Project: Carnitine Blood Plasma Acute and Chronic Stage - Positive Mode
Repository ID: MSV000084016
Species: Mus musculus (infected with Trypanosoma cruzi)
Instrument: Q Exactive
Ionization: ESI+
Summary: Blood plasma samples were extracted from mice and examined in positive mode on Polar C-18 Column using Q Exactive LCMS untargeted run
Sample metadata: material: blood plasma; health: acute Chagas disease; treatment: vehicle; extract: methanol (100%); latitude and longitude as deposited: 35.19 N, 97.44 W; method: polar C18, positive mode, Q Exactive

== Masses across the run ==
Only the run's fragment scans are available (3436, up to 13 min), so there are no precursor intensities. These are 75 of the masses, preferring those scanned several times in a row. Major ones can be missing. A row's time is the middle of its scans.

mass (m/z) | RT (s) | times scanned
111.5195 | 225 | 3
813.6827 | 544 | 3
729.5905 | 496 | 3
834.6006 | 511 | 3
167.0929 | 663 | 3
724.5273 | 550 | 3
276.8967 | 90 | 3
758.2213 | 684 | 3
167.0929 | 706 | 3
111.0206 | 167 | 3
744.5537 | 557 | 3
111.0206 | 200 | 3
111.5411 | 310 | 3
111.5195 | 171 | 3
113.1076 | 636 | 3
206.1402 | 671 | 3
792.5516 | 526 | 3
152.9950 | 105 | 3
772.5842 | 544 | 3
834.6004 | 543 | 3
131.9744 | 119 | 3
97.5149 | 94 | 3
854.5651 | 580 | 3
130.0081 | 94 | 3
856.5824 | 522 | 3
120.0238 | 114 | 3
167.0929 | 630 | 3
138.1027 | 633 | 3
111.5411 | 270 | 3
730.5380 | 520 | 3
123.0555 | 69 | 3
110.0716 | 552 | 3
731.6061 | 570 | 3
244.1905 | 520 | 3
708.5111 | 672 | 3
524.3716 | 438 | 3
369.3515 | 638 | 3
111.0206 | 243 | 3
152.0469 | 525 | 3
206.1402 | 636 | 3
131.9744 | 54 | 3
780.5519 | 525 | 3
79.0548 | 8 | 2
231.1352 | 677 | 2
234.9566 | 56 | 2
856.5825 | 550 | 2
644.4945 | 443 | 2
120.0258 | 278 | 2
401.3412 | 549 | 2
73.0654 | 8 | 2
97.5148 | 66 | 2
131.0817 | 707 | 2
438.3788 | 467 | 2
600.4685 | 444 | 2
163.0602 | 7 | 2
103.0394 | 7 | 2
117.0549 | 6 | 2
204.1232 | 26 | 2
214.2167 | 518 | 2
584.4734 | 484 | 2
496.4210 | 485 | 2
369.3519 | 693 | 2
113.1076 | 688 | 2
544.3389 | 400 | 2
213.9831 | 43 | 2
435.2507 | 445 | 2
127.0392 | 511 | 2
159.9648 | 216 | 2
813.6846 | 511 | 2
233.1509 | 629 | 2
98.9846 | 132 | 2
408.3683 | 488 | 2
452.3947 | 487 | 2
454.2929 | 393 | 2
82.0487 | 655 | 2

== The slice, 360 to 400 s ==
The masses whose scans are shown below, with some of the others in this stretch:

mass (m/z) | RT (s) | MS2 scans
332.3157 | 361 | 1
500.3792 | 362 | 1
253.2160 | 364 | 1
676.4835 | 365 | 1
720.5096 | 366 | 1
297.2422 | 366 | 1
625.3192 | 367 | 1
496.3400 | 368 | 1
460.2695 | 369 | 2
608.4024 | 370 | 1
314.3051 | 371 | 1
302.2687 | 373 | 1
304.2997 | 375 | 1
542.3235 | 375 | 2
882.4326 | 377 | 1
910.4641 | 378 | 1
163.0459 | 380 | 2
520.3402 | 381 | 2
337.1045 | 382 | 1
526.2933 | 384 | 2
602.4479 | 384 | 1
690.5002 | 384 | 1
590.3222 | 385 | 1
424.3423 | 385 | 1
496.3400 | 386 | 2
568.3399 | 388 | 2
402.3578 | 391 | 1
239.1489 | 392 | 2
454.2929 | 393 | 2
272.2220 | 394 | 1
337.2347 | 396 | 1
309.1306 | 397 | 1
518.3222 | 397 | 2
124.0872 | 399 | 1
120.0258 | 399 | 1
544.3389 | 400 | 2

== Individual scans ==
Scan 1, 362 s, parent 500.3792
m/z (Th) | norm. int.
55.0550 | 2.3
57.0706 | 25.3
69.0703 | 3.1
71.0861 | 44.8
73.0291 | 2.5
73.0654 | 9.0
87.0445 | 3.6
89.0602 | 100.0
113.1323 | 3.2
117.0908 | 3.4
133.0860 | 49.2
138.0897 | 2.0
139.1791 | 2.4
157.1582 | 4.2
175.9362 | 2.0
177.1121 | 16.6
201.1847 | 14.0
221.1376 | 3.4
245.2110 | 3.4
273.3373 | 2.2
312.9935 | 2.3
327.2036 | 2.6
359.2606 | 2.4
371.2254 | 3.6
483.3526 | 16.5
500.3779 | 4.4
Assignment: [M+NH4]+ of C24H50O9; best candidate, uncertain: CCCCCCCCOCCOCCOCCOCCOCCOCCOCCOCCO. Class: Organooxygen compounds.
Annotated peaks: m/z 57.0706 C4H9+; m/z 71.0861 C5H11+; m/z 73.0654 C4H9O+; m/z 89.0602 C4H9O2+; m/z 133.0860 C6H13O3+; m/z 157.1582 C10H21O+; m/z 177.1121 C8H17O4+; m/z 201.1847 C12H25O2+; m/z 483.3526 C24H51O9+ loss of NH3; m/z 500.3779 precursor
Structure candidates for C24H50O9 [M+NH4]+, most likely first: 0.65 CCCCCCCCOCCOCCOCCOCCOCCOCCOCCOCCO; 0.35 not listed

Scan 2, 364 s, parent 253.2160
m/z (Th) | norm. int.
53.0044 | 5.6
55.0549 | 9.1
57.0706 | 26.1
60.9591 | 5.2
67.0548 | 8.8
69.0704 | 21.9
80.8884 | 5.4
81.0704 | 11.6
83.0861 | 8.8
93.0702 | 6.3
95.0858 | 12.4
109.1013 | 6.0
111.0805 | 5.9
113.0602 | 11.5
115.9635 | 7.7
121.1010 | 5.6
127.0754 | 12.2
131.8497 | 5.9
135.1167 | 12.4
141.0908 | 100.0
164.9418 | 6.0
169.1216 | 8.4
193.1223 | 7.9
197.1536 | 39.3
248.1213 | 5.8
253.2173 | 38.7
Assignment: Composition C16H29O2+; not identified further.
Annotated peaks: m/z 55.0549 C4H7+; m/z 57.0706 C4H9+; m/z 67.0548 C5H7+; m/z 69.0704 C5H9+; m/z 81.0704 C6H9+; m/z 83.0861 C6H11+; m/z 93.0702 C7H9+; m/z 95.0858 C7H11+; m/z 109.1013 C8H13+; m/z 111.0805 C7H11O+; m/z 113.0602 C6H9O2+; m/z 121.1010 C9H13+; m/z 127.0754 C7H11O2+; m/z 135.1167 C10H15+; m/z 141.0908 C8H13O2+; m/z 197.1536 C12H21O2+ loss of C4H8; m/z 253.2173 precursor

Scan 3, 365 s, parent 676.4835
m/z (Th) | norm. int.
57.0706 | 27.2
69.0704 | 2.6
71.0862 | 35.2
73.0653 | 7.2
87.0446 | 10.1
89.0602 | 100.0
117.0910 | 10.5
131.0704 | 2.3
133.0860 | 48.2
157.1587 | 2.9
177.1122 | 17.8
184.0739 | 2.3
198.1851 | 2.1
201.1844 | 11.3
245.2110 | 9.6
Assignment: [M+NH4]+ of C32H66O13; best candidate, uncertain: CCCCCCCCOCCOCCOCCOCCOCCOCCOCCOCCOCCOCCOCCOCCO. Class: Organooxygen compounds.
Annotated peaks: m/z 57.0706 C4H9+; m/z 71.0862 C5H11+; m/z 73.0653 C4H9O+; m/z 87.0446 C4H7O2+; m/z 89.0602 C4H9O2+; m/z 117.0910 C6H13O2+; m/z 133.0860 C6H13O3+; m/z 177.1122 C8H17O4+; m/z 245.2110 C14H29O3+
Structure candidates for C32H66O13 [M+NH4]+, most likely first: 0.64 CCCCCCCCOCCOCCOCCOCCOCCOCCOCCOCCOCCOCCOCCOCCO; 0.36 not listed

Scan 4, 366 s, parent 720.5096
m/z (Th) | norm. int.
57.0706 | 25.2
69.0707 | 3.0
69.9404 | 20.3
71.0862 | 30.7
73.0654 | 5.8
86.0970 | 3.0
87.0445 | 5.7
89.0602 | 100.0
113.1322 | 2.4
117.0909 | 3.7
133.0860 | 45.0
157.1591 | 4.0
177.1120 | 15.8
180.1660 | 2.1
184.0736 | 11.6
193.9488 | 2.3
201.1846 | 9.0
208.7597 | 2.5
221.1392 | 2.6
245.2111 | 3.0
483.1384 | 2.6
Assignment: C34H74NO14+; most likely C34H70O14 as [M+NH4]+. No structure assigned.
Annotated peaks: m/z 57.0706 C4H9+; m/z 71.0862 C5H11+; m/z 73.0654 C4H9O+; m/z 87.0445 C4H7O2+; m/z 89.0602 C4H9O2+; m/z 133.0860 C6H13O3+; m/z 157.1591 C10H21O+; m/z 177.1120 C8H17O4+; m/z 201.1846 C12H25O2+
Structure candidates for C34H70O14 [M+NH4]+, most likely first: 0.43 CCCCCCCCOCCOCCOCCOCCOCCOCCOCCOCCOCCOCCOCCOCCOCCO; 0.57 not listed

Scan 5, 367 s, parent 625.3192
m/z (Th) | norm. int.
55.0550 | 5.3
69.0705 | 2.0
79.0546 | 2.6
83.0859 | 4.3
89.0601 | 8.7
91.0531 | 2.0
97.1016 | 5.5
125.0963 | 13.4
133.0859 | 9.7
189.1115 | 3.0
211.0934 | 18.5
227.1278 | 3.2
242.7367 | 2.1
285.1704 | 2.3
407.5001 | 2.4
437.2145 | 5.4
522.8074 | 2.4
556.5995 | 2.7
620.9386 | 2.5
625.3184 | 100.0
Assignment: By mass alone: 97.1016 C7H13+, 89.0601 C4H9O2+, 83.0859 C6H11+, 79.0546 C6H7+, 69.0705 C5H9+, 55.0550 C4H7+.

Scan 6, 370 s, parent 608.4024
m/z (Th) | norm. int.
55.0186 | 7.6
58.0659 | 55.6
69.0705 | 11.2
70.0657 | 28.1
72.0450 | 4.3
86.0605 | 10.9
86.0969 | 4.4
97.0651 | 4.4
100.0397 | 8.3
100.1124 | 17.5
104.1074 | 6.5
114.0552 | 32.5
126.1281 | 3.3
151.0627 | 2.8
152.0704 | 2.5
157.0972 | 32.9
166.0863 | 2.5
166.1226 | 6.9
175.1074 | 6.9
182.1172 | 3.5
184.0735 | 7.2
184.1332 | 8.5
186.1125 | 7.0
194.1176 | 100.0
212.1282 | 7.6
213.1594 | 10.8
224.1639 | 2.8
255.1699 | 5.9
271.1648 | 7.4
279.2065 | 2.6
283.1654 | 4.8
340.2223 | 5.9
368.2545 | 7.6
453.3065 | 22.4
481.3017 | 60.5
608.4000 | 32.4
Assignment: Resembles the [M+H]+ spectrum of Destruxin B (CCC(C)C1NC(=O)C2CCCN2C(=O)C(CC(C)C)OC(=O)CCNC(=O)C(C)N(C)C(=O)C(C(C)C)N(C)C1=O, m/z 594.3861); the precursor differs by +CH2. Ion C31H54N5O7+, neutral C31H53N5O7. Likely change: one more CH2 (methylated form or homolog).
Annotated peaks: m/z 55.0186 C3H3O+; m/z 58.0659 C3H8N+; m/z 69.0705 C5H9+; m/z 70.0657 C4H8N+; m/z 72.0450 C3H6NO+; m/z 86.0605 C4H8NO+; m/z 86.0969 C5H12N+; m/z 97.0651 C6H9O+; m/z 100.0397 C4H6NO2+; m/z 100.1124 C6H14N+; m/z 114.0552 C5H8NO2+; m/z 126.1281 C8H16N+; m/z 151.0627 C6H7N4O+; m/z 152.0704 C8H10NO2+; m/z 157.0972 C7H13N2O2+; m/z 166.0863 C9H12NO2+; m/z 166.1226 C10H16NO+; m/z 175.1074 C7H15N2O3+; m/z 184.1332 C10H18NO2+; m/z 186.1125 C9H16NO3+; m/z 194.1176 C11H16NO2+; m/z 212.1282 C11H18NO3+; m/z 368.2545 C19H34N3O4+; m/z 453.3065 C23H41N4O5+; m/z 481.3017 C24H41N4O6+; m/z 608.4000 precursor

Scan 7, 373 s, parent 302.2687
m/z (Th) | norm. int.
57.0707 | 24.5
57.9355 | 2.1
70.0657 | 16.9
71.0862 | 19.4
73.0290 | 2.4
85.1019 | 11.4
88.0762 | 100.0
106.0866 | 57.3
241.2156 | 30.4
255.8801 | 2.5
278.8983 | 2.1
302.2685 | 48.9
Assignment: C17H36NO3+; most likely C17H35NO3 as [M+H]+. No structure assigned. Class: Fatty Acyls.
Annotated peaks: m/z 57.0707 C4H9+; m/z 70.0657 C4H8N+; m/z 71.0862 C5H11+; m/z 85.1019 C6H13+; m/z 88.0762 C4H10NO+; m/z 106.0866 C4H12NO2+; m/z 302.2685 precursor
Structure candidates for C17H35NO3 [M+H]+, most likely first: 0.16 N,N-bis(2-hydroxyethyl)tridecanamide, CCCCCCCCCCCCC(=O)N(CCO)CCO; 0.84 not listed

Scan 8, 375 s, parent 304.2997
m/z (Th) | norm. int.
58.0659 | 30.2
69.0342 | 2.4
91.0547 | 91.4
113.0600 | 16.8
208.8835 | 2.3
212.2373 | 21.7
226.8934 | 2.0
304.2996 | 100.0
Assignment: [M]+ of C21H38N: Benzododecinium, CCCCCCCCCCCC[N+](C)(C)Cc1ccccc1, or an isomer much like it.
Annotated peaks: m/z 58.0659 C3H8N+; m/z 91.0547 C7H7+; m/z 212.2373 C14H30N+ loss of C7H8; m/z 304.2996 precursor

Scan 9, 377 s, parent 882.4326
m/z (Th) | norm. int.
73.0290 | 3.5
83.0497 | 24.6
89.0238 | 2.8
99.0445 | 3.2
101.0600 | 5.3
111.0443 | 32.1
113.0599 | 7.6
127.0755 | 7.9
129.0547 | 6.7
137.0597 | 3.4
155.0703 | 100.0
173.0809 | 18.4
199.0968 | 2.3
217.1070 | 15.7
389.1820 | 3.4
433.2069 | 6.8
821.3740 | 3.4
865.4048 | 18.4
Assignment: C40H68NO20+; most likely C40H64O20 as [M+NH4]+. No structure assigned.
Annotated peaks: m/z 83.0497 C5H7O+; m/z 101.0600 C5H9O2+; m/z 111.0443 C6H7O2+; m/z 113.0599 C6H9O2+; m/z 127.0755 C7H11O2+; m/z 129.0547 C6H9O3+; m/z 155.0703 C8H11O3+; m/z 173.0809 C8H13O4+; m/z 217.1070 C10H17O5+; m/z 433.2069 C20H33O10+; m/z 865.4048 C40H65O20+ loss of NH3

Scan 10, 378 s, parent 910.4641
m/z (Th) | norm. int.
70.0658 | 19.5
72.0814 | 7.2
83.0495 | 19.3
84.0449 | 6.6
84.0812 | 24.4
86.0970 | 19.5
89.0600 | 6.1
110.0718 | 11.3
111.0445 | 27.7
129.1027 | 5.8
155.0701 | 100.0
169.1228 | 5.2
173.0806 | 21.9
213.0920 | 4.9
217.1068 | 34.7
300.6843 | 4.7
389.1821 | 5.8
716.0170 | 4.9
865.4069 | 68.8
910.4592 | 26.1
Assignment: Neutral losses: C2H7N to 865.4069. By mass alone: 169.1228 C10H17O2+, 129.1027 C6H13N2O+, 111.0445 C6H7O2+, 89.0600 C4H9O2+, 86.0970 C5H12N+, 84.0812 C5H10N+, 84.0449 C4H6NO+, 83.0495 C5H7O+, 72.0814 C4H10N+, 70.0658 C4H8N+.

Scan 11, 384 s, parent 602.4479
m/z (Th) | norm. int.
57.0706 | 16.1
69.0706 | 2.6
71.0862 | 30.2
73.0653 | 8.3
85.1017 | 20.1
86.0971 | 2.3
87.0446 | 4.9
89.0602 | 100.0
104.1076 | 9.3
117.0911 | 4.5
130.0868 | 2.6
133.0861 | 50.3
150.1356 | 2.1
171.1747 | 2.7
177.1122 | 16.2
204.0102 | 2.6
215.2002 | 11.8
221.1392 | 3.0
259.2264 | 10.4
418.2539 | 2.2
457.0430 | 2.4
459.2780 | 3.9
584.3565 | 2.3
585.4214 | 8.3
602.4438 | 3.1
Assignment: Composition C29H64NO11+; not identified further.
Annotated peaks: m/z 57.0706 C4H9+; m/z 71.0862 C5H11+; m/z 73.0653 C4H9O+; m/z 85.1017 C6H13+; m/z 87.0446 C4H7O2+; m/z 89.0602 C4H9O2+; m/z 117.0911 C6H13O2+; m/z 133.0861 C6H13O3+; m/z 177.1122 C8H17O4+; m/z 215.2002 C13H27O2+; m/z 259.2264 C15H31O3+; m/z 585.4214 C29H61O11+ loss of NH3; m/z 602.4438 precursor

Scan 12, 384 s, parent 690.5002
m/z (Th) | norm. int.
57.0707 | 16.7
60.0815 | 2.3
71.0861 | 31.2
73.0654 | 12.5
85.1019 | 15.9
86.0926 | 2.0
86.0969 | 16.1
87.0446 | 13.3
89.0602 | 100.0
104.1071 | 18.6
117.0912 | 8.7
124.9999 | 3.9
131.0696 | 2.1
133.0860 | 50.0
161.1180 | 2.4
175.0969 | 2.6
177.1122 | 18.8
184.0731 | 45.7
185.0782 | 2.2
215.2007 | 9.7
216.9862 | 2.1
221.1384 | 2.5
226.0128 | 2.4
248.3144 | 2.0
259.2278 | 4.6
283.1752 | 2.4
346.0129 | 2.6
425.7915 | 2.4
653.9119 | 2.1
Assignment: By mass alone: 104.1071 C5H14NO+, 89.0602 C4H9O2+, 87.0446 C4H7O2+, 86.0969 C5H12N+, 85.1019 C6H13+, 73.0654 C4H9O+, 71.0861 C5H11+, 57.0707 C4H9+.

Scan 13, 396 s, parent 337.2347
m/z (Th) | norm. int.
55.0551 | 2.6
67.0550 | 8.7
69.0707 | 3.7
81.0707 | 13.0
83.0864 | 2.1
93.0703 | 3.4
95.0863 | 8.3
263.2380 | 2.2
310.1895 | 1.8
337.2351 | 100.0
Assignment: Tentative formulas, best first: C18H34NaO4+, score 0.16. By mass alone: 95.0863 C7H11+, 93.0703 C7H9+, 83.0864 C6H11+, 81.0707 C6H9+, 69.0707 C5H9+, 67.0550 C5H7+, 55.0551 C4H7+.

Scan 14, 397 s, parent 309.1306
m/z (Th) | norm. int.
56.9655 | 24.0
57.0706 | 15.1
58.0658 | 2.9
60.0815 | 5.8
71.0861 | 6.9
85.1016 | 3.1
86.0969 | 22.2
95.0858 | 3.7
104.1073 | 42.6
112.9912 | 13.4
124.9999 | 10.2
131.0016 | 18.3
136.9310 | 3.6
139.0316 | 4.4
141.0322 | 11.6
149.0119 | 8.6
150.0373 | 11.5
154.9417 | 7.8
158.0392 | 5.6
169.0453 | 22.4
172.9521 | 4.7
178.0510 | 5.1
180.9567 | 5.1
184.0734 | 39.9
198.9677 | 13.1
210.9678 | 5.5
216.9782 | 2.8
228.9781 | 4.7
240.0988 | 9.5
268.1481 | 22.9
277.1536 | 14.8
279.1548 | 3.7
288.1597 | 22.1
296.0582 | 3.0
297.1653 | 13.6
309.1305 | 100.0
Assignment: By mass alone: 104.1073 C5H14NO+, 95.0858 C7H11+, 86.0969 C5H12N+, 85.1016 C6H13+, 71.0861 C5H11+, 60.0815 C3H10N+, 58.0658 C3H8N+, 57.0706 C4H9+.

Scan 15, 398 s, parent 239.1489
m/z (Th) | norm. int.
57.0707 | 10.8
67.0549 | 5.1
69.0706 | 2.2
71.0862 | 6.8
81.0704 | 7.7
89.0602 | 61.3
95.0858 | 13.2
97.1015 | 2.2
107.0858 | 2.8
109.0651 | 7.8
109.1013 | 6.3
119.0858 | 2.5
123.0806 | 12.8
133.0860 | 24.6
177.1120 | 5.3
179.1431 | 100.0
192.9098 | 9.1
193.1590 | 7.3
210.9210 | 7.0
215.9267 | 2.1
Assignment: Composition C10H23O6+; not identified further.
Annotated peaks: m/z 57.0707 C4H9+; m/z 67.0549 C5H7+; m/z 71.0862 C5H11+; m/z 81.0704 C6H9+; m/z 89.0602 C4H9O2+; m/z 95.0858 C7H11+; m/z 109.0651 C7H9O+; m/z 109.1013 C8H13+; m/z 123.0806 C8H11O+; m/z 133.0860 C6H13O3+; m/z 177.1120 C8H17O4+ loss of C2H6O2

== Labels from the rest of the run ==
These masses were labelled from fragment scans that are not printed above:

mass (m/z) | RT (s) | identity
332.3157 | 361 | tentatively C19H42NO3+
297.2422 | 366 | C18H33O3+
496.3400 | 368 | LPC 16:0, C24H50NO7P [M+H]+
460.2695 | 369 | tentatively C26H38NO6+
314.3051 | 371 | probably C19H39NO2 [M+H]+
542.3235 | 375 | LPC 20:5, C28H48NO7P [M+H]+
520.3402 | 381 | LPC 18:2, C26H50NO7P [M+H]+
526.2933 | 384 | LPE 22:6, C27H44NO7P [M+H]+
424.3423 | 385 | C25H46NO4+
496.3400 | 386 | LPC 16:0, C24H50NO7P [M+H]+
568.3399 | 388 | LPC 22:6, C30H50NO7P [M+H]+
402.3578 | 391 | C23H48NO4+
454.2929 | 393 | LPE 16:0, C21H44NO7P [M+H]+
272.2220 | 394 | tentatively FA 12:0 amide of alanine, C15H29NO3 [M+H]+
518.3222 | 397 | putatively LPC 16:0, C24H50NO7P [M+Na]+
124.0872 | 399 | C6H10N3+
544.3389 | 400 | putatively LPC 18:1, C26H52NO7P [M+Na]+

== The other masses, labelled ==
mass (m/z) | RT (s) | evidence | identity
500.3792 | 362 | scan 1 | tentatively CCCCCCCCOCCOCCOCCOCCOCCOCCOCCOCCO, C24H50O9 [M+NH4]+, usually a lab contaminant
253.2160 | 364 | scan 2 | C16H29O2+
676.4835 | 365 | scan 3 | tentatively CCCCCCCCOCCOCCOCCOCCOCCOCCOCCOCCOCCOCCOCCOCCO, C32H66O13 [M+NH4]+, usually a lab contaminant
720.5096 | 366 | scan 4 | probably C34H70O14 [M+NH4]+, in a PEG-type series, so probably a contaminant
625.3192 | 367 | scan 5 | unknown
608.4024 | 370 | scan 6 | probably C31H53N5O7 [M+H]+
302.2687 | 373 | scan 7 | probably C17H35NO3 [M+H]+
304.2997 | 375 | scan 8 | Benzododecinium or an isomer, C21H38N [M]+, usually a lab contaminant
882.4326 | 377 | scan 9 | probably C40H64O20 [M+NH4]+
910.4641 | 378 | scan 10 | unknown
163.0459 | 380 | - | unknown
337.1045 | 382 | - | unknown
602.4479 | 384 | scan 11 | C29H64NO11+
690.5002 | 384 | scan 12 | unknown
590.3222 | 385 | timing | probably [M+Na]+ of the molecule that gives 568.3399 (LPC 22:6)
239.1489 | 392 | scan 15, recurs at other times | C10H23O6+ (perhaps background, or a peak's tail)
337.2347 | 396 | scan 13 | unknown
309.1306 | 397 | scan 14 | unknown
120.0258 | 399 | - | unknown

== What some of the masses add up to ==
- At 388 s, 2 masses probably come from one molecule, LPC 22:6 (C30H50NO7P): 568.3399 [M+H]+ and 590.3222 [M+Na]+.